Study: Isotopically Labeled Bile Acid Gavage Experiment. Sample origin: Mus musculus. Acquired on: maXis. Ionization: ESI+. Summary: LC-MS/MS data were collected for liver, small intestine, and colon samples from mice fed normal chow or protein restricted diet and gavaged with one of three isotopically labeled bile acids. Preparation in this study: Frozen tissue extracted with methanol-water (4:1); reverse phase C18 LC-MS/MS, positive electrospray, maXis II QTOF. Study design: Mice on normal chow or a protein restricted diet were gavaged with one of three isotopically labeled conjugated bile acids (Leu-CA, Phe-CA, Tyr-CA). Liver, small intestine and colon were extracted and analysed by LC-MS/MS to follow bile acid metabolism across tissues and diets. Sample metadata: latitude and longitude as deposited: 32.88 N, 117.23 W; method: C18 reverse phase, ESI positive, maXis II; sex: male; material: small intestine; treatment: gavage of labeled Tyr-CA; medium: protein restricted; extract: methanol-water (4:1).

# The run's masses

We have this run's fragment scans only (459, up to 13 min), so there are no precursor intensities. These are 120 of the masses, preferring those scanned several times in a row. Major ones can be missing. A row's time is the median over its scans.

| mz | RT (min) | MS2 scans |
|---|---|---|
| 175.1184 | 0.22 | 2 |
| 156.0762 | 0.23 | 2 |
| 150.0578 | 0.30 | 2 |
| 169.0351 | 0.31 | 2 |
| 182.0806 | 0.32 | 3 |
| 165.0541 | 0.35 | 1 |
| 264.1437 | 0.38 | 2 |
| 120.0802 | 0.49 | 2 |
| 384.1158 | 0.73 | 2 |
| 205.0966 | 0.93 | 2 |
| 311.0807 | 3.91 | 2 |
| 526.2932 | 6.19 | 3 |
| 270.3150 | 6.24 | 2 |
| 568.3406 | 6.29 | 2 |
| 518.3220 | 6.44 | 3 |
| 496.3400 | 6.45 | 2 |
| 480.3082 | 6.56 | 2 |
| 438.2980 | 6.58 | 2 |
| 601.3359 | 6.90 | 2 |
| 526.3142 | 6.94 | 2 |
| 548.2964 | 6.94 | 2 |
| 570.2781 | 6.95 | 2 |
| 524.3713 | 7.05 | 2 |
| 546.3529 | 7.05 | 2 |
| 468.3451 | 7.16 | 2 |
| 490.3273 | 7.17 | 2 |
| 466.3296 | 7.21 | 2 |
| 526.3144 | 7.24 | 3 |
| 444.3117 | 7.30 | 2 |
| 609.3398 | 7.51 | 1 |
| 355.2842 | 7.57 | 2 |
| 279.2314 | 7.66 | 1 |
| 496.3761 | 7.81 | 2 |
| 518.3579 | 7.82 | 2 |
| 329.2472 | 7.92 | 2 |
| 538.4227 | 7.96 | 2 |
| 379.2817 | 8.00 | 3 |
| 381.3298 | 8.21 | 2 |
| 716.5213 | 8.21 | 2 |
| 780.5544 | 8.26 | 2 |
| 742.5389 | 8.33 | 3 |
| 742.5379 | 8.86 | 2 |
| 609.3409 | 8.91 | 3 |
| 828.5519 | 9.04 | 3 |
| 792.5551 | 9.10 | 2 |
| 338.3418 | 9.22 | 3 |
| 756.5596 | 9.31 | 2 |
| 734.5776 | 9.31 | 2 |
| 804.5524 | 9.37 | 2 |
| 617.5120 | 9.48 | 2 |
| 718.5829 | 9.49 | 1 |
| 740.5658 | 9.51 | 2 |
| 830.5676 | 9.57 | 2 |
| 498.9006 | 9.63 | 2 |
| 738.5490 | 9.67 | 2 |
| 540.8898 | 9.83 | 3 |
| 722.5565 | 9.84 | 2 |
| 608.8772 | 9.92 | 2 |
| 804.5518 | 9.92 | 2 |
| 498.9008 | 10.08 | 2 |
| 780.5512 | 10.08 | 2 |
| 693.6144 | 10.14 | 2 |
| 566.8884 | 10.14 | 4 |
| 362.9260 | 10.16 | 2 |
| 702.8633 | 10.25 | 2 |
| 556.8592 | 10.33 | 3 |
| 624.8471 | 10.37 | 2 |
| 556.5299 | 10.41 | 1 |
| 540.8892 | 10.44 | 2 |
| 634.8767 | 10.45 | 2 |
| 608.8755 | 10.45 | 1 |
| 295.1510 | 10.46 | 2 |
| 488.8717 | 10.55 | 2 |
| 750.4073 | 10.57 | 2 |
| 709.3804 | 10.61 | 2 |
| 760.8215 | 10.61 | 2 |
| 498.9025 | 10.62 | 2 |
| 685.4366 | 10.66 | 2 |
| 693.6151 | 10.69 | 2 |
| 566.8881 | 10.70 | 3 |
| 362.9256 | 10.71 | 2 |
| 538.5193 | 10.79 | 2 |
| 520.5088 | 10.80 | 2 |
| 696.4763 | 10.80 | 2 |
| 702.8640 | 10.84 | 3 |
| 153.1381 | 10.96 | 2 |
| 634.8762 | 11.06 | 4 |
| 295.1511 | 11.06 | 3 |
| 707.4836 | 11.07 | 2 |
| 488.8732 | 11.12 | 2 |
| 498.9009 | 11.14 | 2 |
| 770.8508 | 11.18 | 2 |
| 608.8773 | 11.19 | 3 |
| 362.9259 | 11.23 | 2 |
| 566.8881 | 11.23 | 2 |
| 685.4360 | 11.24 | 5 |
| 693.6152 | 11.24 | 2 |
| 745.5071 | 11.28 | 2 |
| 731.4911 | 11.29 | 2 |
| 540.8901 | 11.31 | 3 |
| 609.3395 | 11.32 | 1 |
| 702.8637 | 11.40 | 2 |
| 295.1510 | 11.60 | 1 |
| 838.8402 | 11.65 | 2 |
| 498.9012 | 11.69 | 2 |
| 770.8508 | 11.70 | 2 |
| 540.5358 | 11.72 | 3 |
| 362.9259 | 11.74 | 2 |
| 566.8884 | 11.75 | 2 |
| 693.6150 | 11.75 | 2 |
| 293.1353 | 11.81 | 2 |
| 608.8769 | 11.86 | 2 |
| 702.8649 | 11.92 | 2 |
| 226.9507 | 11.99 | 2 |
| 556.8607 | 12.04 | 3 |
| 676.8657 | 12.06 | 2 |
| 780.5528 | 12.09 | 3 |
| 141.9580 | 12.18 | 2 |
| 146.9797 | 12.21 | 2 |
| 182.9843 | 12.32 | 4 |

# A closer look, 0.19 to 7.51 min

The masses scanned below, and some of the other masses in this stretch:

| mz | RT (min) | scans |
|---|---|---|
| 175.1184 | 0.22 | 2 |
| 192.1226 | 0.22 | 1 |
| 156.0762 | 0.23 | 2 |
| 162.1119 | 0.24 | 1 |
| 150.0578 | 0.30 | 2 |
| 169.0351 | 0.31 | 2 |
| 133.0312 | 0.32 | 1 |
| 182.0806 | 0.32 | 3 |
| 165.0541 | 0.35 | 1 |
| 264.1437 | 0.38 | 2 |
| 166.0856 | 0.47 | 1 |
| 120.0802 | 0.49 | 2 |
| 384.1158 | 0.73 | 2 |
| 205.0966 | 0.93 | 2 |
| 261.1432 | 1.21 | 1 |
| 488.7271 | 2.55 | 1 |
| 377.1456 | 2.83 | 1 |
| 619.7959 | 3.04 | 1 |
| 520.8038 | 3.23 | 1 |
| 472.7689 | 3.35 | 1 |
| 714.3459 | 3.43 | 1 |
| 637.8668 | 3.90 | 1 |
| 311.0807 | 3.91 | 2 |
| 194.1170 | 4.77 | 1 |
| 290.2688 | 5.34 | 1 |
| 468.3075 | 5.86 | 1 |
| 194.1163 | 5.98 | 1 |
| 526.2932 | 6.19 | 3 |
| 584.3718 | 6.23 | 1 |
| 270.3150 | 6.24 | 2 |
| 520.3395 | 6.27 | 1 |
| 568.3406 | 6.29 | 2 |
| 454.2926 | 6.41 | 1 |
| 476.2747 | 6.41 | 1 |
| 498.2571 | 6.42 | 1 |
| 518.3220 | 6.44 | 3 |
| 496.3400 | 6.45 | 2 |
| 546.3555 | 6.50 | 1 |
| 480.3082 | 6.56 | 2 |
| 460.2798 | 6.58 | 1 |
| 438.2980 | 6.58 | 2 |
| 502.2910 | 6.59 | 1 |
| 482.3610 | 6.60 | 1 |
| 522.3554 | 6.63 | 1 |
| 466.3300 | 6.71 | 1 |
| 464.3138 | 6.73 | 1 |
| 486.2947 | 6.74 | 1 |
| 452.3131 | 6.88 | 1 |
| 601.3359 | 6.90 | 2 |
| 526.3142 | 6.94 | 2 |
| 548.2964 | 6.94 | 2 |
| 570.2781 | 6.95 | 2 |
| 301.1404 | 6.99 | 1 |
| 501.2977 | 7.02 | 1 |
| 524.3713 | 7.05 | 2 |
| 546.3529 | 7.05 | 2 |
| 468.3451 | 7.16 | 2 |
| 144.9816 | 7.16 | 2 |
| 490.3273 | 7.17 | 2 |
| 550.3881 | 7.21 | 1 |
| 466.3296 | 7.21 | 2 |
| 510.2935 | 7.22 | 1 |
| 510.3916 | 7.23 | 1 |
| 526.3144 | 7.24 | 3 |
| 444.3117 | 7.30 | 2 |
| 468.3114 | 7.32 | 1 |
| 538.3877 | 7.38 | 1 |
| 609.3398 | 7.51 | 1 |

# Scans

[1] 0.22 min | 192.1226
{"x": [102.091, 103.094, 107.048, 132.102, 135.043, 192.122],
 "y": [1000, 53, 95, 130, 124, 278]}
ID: Fragments with one fitting formula: 102.091 C5H12NO+. Formula candidates: C8H18NO4+ 0.54. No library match.

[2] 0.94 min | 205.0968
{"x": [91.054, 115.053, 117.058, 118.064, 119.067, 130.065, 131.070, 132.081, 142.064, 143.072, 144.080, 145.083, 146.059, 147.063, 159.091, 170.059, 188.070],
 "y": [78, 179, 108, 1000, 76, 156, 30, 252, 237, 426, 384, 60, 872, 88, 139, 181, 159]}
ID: Neutral formula C11H12N2O2 ([M+H]+); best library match Tryptophan, SMILES NC(Cc1c[nH]c2ccccc12)C(=O)O.
Peak assignments:
188.070 C11H10NO2+
170.059 C11H8NO+
159.091 C10H11N2+ tryptophan immonium
146.059 C9H8NO+
144.080 C10H10N+
143.072 C10H9N+•
142.064 C10H8N+
132.081 C9H10N+
130.065 C9H8N+ indolylmethyl (quinolinium)
118.064 C8H8N+
115.053 C9H7+
91.054 C7H7+

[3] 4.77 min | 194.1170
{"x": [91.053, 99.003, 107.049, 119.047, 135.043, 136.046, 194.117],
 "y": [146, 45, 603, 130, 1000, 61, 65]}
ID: The ion is C11H16NO2+. Estimated probability 1.00.
Peak assignments:
194.117 precursor
135.043 C8H7O2+
107.049 C7H7O+

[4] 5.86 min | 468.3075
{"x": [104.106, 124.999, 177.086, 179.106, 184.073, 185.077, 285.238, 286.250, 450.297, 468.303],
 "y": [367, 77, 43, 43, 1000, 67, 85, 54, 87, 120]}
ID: Level 3: LPC 14:0 | C22H46NO7P | [M+H]+.
Peak assignments:
468.303 precursor
450.297 C22H45NO6P+
184.073 C5H15NO4P+
179.106 C11H15O2+
124.999 C2H6O4P+
104.106 C5H14NO+

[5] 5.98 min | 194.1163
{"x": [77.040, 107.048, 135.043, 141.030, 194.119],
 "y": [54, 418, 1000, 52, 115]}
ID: The ion is C11H16NO2+. Estimated probability 1.00.
Peak assignments:
194.119 precursor
135.043 C8H7O2+
107.048 C7H7O+

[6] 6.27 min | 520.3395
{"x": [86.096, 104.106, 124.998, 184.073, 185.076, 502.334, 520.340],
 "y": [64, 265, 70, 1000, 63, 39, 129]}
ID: Level 3: LPC 18:2 | C26H50NO7P | [M+H]+.
Peak assignments:
520.340 precursor
184.073 C5H15NO4P+
104.106 C5H14NO+
86.096 C5H12N+

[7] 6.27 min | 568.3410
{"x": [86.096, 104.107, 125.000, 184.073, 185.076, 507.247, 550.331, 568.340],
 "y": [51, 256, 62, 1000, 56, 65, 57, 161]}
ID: lysophosphatidylcholine; LPC 22:6; C30H50NO7P; [M+H]+.
Peak assignments:
568.340 precursor
184.073 C5H15NO4P+
125.000 C2H6O4P+
104.107 C5H14NO+
86.096 C5H12N+

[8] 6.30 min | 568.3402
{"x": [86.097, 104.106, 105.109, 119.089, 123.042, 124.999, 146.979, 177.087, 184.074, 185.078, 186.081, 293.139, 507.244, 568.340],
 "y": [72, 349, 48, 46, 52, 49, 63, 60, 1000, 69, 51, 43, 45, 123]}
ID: Likely the lipid LPC 22:6 (C30H50NO7P, [M+H]+). A better scan would help confirm this. Estimated probability 0.82.
Peak assignments:
568.340 precursor
184.074 C5H15NO4P+
124.999 C2H6O4P+

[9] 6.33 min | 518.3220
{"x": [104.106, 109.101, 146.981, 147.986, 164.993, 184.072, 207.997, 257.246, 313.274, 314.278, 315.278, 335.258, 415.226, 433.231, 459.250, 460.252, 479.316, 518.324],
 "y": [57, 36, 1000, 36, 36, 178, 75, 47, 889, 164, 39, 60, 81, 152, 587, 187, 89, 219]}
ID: A weak lead: LPC 16:0, C24H50NO7P, [M+Na]+. Estimated probability 0.61.
Peak assignments:
518.324 precursor
433.231 C19H39NaO7P+
313.274 C19H37O3+
257.246 C16H33O2+
207.997 C3H8NNaO6P+
146.981 C2H5NaO4P+
104.106 C5H14NO+

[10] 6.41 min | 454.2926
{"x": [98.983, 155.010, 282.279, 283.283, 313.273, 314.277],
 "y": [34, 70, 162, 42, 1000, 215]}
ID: Level 3: LPE 16:0 | C21H44NO7P | [M+H]+.
Peak assignments:
313.273 C19H37O3+
282.279 C18H36NO+
155.010 C3H8O5P+

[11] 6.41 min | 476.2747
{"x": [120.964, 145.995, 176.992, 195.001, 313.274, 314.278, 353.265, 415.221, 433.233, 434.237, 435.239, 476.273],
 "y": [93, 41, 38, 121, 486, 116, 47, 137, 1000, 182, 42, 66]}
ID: Elutes with scan 10, and the two masses fit one molecule, C21H44NO7P, as [M+H]+ there and [M+Na]+ here. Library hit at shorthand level: LPE 16:0 | C21H44NO7P | [M+Na]+. Class: lysophosphatidylethanolamine.
Peak assignments:
476.273 precursor
433.233 C19H39NaO7P+
415.221 C19H37NaO6P+
353.265 C19H38NaO4+
176.992 C3H7NaO5P+

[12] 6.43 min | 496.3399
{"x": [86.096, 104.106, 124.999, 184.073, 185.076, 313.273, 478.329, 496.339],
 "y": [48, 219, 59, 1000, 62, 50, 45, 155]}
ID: Appears at about the same time as scan 9, and together they fit one molecule, C24H50NO7P, as [M+Na]+ there and [M+H]+ here. Fragments are those of a lysophosphatidylcholine. Mass fits LPC 16:0, C24H50NO7P, as [M+H]+.
Peak assignments:
496.339 precursor
478.329 C24H49NO6P+
313.273 C19H37O3+
184.073 C5H15NO4P+
124.999 C2H6O4P+
104.106 C5H14NO+
86.096 C5H12N+

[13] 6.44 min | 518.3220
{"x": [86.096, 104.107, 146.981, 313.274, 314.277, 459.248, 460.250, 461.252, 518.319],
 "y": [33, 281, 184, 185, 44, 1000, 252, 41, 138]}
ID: Elutes with scan 12, and together they fit one molecule, C24H50NO7P, as [M+H]+ there and [M+Na]+ here. Tentative: LPC 16:0 (C24H50NO7P, [M+Na]+).
Peak assignments:
518.319 precursor
459.248 C21H41NaO7P+
146.981 C2H5NaO4P+
104.107 C5H14NO+
86.096 C5H12N+

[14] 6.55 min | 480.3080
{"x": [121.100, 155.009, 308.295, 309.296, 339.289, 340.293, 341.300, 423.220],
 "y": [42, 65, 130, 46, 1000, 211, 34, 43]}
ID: [M+H]+ of LPE 18:1, C23H46NO7P (rule-based lipid annotation).
Peak assignments:
339.289 C21H39O3+
308.295 C20H38NO+
155.009 C3H8O5P+

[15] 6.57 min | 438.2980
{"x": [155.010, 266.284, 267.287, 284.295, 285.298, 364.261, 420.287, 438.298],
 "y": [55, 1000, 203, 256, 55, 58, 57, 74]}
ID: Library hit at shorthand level: LPE O-16:1 | C21H44NO6P | [M+H]+.
Peak assignments:
438.298 precursor
420.287 C21H43NO5P+
364.261 C18H39NO4P+
284.295 C18H38NO+
266.284 C18H36N+
155.010 C3H8O5P+

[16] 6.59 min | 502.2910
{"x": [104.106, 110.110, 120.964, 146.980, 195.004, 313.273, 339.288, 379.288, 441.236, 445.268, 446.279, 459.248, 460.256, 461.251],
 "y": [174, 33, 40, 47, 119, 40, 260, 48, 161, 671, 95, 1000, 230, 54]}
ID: Elutes with scan 14, and together they fit one molecule, C23H46NO7P, as [M+H]+ there and [M+Na]+ here. [M+Na]+ of C23H46NO7P. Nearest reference: LPE 18:1; the fit is partial. (lysophosphatidylethanolamine).
Peak assignments:
459.248 C21H41NaO7P+
441.236 C21H39NaO6P+
339.288 C21H39O3+

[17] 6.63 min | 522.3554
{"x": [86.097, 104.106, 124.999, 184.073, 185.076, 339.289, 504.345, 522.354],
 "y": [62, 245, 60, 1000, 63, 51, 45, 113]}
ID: Level 3: LPC 18:1 | C26H52NO7P | [M+H]+.
Peak assignments:
522.354 precursor
504.345 C26H51NO6P+
339.289 C21H39O3+
184.073 C5H15NO4P+
124.999 C2H6O4P+
104.106 C5H14NO+
86.097 C5H12N+

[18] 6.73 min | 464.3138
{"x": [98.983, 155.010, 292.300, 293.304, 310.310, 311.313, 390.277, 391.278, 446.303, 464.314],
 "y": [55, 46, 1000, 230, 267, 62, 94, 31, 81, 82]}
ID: Likely formula C23H46NO6P ([M+H]+, ion C23H47NO6P+). Estimated probability 0.99. Class: Glycerophospholipids.
Possible structures for C23H46NO6P [M+H]+ (probability):
CCCCCC=CCC=CCCCCCCCCNCCOP(=O)(O)OCC(O)CO (in silico): 14%
something else: 86%
Peak assignments:
464.314 precursor
390.277 C20H41NO4P+
310.310 C20H40NO+
292.300 C20H38N+
155.010 C3H8O5P+
98.983 H4O4P+

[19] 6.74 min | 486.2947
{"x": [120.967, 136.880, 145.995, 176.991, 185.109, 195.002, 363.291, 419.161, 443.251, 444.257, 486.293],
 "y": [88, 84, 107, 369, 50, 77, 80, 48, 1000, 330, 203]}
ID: Elutes with scan 18, and together they fit one molecule, C23H46NO6P, as [M+H]+ there and [M+Na]+ here. A weak lead: LPE O-18:2, C23H46NO6P, [M+Na]+. This ion alone may not settle the call. Estimated probability 0.52.
Peak assignments:
486.293 precursor
443.251 C21H41NaO6P+
195.002 C3H9NaO6P+
176.991 C3H7NaO5P+

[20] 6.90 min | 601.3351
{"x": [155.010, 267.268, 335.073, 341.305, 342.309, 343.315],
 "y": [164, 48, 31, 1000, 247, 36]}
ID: Likely the lipid LPI 18:0 (C27H53O12P, [M+H]+). Estimated probability 0.78.
Peak assignments:
341.305 C21H41O3+
267.268 C18H35O+
155.010 C3H8O5P+

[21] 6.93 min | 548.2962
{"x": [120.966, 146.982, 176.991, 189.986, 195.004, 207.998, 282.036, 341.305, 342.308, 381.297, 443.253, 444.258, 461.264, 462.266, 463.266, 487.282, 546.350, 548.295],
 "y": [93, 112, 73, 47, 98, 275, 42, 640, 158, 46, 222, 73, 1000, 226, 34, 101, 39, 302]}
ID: A weak lead: LPS 18:0, C24H48NO9P, [M+Na]+. Estimated probability 0.60.
Peak assignments:
548.295 precursor
341.305 C21H41O3+
207.998 C3H8NNaO6P+
176.991 C3H7NaO5P+
146.982 C2H5NaO4P+

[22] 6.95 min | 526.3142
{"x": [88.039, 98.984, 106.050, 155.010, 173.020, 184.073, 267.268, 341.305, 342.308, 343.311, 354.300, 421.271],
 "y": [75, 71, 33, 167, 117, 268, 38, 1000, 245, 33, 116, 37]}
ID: Appears at about the same time as scan 21, and together they fit one molecule, C24H48NO9P, as [M+Na]+ there and [M+H]+ here. A weak lead: LPS 18:0, C24H48NO9P, [M+H]+. Estimated probability 0.57.
Peak assignments:
354.300 C21H40NO3+
341.305 C21H41O3+
184.073 C5H15NO4P+
173.020 C3H10O6P+
155.010 C3H8O5P+
98.984 H4O4P+
88.039 C3H6NO2+

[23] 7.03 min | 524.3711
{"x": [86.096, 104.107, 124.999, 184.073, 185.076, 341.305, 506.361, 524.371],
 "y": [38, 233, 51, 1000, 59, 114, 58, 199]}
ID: Fragments are those of a lysophosphatidylcholine. Mass fits LPC 18:0, C26H54NO7P, as [M+H]+. Branching and the place of the chain on the backbone are not determined.
Peak assignments:
524.371 precursor
506.361 C26H53NO6P+
341.305 C21H41O3+
184.073 C5H15NO4P+
124.999 C2H6O4P+
104.107 C5H14NO+

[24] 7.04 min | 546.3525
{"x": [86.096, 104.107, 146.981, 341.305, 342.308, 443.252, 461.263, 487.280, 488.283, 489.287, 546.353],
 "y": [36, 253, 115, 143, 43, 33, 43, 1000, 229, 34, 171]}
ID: Appears at about the same time as scan 23, and together they fit one molecule, C26H54NO7P, as [M+H]+ there and [M+Na]+ here. C26H54NO7P, seen as [M+Na]+: LPC 18:0.
Peak assignments:
546.353 precursor
487.280 C23H45NaO7P+
341.305 C21H41O3+
146.981 C2H5NaO4P+
104.107 C5H14NO+
86.096 C5H12N+

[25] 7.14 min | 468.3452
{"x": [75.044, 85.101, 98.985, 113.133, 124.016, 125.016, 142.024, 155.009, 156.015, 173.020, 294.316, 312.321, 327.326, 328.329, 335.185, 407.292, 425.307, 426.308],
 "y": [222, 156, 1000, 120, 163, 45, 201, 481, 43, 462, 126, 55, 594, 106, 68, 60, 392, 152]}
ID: A weak lead: LPE O-18:0, C23H50NO6P, [M+H]+. Estimated probability 0.51.
Peak assignments:
407.292 C21H44O5P+
173.020 C3H10O6P+
155.009 C3H8O5P+
124.016 C2H7NO3P+
113.133 C8H17+
98.985 H4O4P+
85.101 C6H13+
75.044 C3H7O2+

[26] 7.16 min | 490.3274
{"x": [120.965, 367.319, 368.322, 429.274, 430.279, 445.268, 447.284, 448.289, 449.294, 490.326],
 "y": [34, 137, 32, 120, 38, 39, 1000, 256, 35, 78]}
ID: Elutes with scan 25, and together they fit one molecule, C23H50NO6P, as [M+H]+ there and [M+Na]+ here. Likely the lipid LPE O-18:0 (C23H50NO6P, [M+Na]+). Estimated probability 0.82.
Peak assignments:
447.284 C21H45NaO6P+
429.274 C21H43NaO5P+
367.319 C21H44NaO3+

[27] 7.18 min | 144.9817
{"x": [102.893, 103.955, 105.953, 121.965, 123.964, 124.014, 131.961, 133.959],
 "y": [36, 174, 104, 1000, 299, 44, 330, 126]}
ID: Reads as inorganic or metal-containing ion. Estimated probability 0.80.

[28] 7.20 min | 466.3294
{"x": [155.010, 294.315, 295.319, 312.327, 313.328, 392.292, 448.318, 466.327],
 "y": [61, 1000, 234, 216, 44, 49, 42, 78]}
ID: Likely formula C23H48NO6P ([M+H]+, ion C23H49NO6P+). Estimated probability 0.98. Class: Glycerophospholipids.
Possible structures for C23H48NO6P [M+H]+ (probability):
CCCCCCCCC=CCCCCCCCCNCCOP(=O)(O)OCC(O)CO (in silico): 9%
something else: 91%
Peak assignments:
466.327 precursor
448.318 C23H47NO5P+
392.292 C20H43NO4P+
294.315 C20H40N+
155.010 C3H8O5P+

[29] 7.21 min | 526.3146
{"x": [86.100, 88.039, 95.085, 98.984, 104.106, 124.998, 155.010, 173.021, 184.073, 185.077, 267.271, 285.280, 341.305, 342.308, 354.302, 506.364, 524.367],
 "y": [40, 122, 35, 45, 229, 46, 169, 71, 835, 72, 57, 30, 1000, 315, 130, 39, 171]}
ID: A weak lead: LPS 18:0, C24H48NO9P, [M+H]+. Estimated probability 0.57.
Peak assignments:
341.305 C21H41O3+
184.073 C5H15NO4P+
173.021 C3H10O6P+
155.010 C3H8O5P+
104.106 C5H14NO+
98.984 H4O4P+
88.039 C3H6NO2+

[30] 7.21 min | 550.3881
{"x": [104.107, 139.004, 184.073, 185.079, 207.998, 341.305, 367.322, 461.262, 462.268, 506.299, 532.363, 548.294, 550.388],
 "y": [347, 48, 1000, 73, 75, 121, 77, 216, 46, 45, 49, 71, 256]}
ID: Level 3: LPC 20:1 | C28H56NO7P | [M+H]+. Double-bond position and branching are not determined.
Peak assignments:
550.388 precursor
341.305 C21H41O3+
184.073 C5H15NO4P+
104.107 C5H14NO+

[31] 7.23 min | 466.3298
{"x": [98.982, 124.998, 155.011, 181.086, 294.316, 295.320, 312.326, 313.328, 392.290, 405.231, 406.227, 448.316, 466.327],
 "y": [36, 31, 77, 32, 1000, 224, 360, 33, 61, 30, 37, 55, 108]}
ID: The ion is C23H49NO6P+. This ion alone may not settle the call.

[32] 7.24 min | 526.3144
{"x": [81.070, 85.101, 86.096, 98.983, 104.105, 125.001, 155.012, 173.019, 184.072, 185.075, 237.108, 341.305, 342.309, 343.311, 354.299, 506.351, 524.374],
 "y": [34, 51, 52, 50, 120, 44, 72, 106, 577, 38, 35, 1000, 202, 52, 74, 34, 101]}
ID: A weak lead: LPS 18:0, C24H48NO9P, [M+H]+. Estimated probability 0.57.
Peak assignments:
354.299 C21H40NO3+
341.305 C21H41O3+
184.072 C5H15NO4P+
173.019 C3H10O6P+
98.983 H4O4P+
86.096 C5H12N+
85.101 C6H13+

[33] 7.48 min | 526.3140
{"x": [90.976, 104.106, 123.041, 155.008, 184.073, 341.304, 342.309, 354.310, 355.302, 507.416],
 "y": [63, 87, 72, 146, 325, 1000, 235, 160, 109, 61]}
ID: Likely the lipid LPS 18:0 (C24H48NO9P, [M+H]+). Estimated probability 0.88.
Peak assignments:
341.304 C21H41O3+
184.073 C5H15NO4P+
104.106 C5H14NO+

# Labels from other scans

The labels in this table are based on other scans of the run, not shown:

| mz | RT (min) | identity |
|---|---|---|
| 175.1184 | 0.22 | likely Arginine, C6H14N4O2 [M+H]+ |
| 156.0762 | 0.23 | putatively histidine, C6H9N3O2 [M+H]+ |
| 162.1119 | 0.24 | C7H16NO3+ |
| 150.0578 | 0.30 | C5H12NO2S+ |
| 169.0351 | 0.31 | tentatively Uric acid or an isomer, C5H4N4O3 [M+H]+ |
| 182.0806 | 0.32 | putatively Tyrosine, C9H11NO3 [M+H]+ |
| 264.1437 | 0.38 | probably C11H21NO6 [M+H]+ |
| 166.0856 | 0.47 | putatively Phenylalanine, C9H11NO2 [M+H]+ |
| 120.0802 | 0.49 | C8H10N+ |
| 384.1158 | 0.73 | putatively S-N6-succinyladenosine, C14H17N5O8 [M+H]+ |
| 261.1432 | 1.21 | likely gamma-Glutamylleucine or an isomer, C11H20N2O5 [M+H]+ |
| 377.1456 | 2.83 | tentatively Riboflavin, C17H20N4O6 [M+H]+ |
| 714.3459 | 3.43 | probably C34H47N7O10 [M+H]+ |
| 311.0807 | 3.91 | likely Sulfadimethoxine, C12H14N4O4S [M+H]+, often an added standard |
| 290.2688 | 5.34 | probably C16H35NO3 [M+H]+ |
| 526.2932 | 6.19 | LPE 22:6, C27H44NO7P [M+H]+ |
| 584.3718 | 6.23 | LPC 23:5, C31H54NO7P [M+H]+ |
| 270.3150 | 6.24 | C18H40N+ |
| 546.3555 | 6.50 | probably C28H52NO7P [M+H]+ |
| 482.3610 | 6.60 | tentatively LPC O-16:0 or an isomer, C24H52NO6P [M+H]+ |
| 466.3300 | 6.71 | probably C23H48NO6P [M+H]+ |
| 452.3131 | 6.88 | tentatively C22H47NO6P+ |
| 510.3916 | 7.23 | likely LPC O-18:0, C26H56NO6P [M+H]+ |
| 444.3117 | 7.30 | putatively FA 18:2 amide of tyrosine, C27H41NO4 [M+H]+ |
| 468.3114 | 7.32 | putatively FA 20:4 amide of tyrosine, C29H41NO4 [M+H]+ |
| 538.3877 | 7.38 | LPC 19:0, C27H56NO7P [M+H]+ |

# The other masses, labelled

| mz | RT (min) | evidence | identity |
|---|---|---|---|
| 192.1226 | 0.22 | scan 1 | unknown |
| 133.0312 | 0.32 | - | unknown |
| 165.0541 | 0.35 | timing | probably [M+H-NH3]+ of the molecule that gives 182.0806 (putatively Tyrosine) |
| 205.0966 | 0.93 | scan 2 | putatively Tryptophan, C11H12N2O2 [M+H]+ |
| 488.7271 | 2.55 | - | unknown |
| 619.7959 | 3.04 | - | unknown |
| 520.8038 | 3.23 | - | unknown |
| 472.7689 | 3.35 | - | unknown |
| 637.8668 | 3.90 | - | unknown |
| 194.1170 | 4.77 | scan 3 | C11H16NO2+ |
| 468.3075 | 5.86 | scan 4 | LPC 14:0, C22H46NO7P [M+H]+ |
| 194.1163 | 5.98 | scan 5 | C11H16NO2+ |
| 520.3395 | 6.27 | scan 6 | LPC 18:2, C26H50NO7P [M+H]+ |
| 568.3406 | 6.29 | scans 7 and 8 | LPC 22:6, C30H50NO7P [M+H]+ |
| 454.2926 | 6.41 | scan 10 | LPE 16:0, C21H44NO7P [M+H]+ |
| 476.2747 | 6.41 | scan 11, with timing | probably [M+Na]+ of the molecule that gives 454.2926 (LPE 16:0) |
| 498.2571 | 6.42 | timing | probably [M+2Na-H]+ of the molecule that gives 454.2926 (LPE 16:0) |
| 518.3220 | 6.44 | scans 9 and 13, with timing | probably [M+Na]+ of the molecule that gives 496.3400 (LPC 16:0) |
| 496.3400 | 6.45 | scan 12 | LPC 16:0, C24H50NO7P [M+H]+ |
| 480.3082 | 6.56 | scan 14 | LPE 18:1, C23H46NO7P [M+H]+ |
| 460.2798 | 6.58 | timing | probably [M+Na]+ of the molecule that gives 438.2980 (putatively LPE O-16:1) |
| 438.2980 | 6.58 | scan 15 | putatively LPE O-16:1, C21H44NO6P [M+H]+ |
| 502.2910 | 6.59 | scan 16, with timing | probably [M+Na]+ of the molecule that gives 480.3082 (LPE 18:1) |
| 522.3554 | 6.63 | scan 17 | LPC 18:1, C26H52NO7P [M+H]+ |
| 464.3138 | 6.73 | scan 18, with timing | probably [M+H]+ of the molecule that gives 486.2947 (tentatively LPE O-18:2) |
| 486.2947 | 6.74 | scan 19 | tentatively LPE O-18:2, C23H46NO6P [M+Na]+ |
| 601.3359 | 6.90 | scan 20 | likely LPI 18:0, C27H53O12P [M+H]+ |
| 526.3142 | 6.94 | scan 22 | tentatively LPS 18:0, C24H48NO9P [M+H]+ |
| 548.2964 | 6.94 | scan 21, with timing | probably [M+Na]+ of the molecule that gives 526.3142 (tentatively LPS 18:0) |
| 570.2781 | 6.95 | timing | probably [M+2Na-H]+ of the molecule that gives 526.3142 (tentatively LPS 18:0) |
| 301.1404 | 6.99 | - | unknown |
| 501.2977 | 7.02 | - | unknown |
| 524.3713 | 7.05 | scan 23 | LPC 18:0, C26H54NO7P [M+H]+ |
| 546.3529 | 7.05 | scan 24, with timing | probably [M+Na]+ of the molecule that gives 524.3713 (LPC 18:0) |
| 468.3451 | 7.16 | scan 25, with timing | probably [M+H]+ of the molecule that gives 490.3273 (likely LPE O-18:0) |
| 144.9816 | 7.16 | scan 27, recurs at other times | probably an inorganic or metal-containing ion (perhaps background, or a peak's tail) |
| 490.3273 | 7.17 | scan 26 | likely LPE O-18:0, C23H50NO6P [M+Na]+ |
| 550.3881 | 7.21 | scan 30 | LPC 20:1, C28H56NO7P [M+H]+ |
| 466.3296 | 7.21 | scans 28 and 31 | probably C23H48NO6P [M+H]+ |
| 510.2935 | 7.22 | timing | probably [M+2Na-H]+ of the molecule that gives 466.3296 (C23H48NO6P) |
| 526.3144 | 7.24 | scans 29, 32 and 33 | likely LPS 18:0, C24H48NO9P [M+H]+ |
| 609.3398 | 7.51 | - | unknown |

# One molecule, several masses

- At 0.32 min, 2 masses probably come from one molecule, putatively Tyrosine (C9H11NO3): 182.0806 [M+H]+ and 165.0541 [M+H-NH3]+.
- At 6.41 min, 3 masses probably come from one molecule, LPE 16:0 (C21H44NO7P): 454.2926 [M+H]+, 476.2747 [M+Na]+ and 498.2571 [M+2Na-H]+.
- At 6.45 min, 2 masses probably come from one molecule, LPC 16:0 (C24H50NO7P): 496.3400 [M+H]+ and 518.3220 [M+Na]+.
- At 6.56 min, 2 masses probably come from one molecule, LPE 18:1 (C23H46NO7P): 480.3082 [M+H]+ and 502.2910 [M+Na]+.
- At 6.58 min, 2 masses probably come from one molecule, putatively LPE O-16:1 (C21H44NO6P): 438.2980 [M+H]+ and 460.2798 [M+Na]+.
- At 6.74 min, 2 masses probably come from one molecule, tentatively LPE O-18:2 (C23H46NO6P): 486.2947 [M+Na]+ and 464.3138 [M+H]+.
- At 6.94 min, 3 masses probably come from one molecule, tentatively LPS 18:0 (C24H48NO9P): 526.3142 [M+H]+, 548.2964 [M+Na]+ and 570.2781 [M+2Na-H]+.
- At 7.05 min, 2 masses probably come from one molecule, LPC 18:0 (C26H54NO7P): 524.3713 [M+H]+ and 546.3529 [M+Na]+.
- At 7.17 min, 2 masses probably come from one molecule, likely LPE O-18:0 (C23H50NO6P): 490.3273 [M+Na]+ and 468.3451 [M+H]+.
- At 7.21 min, 2 masses probably come from one molecule, C23H48NO6P: 466.3296 [M+H]+ and 510.2935 [M+2Na-H]+.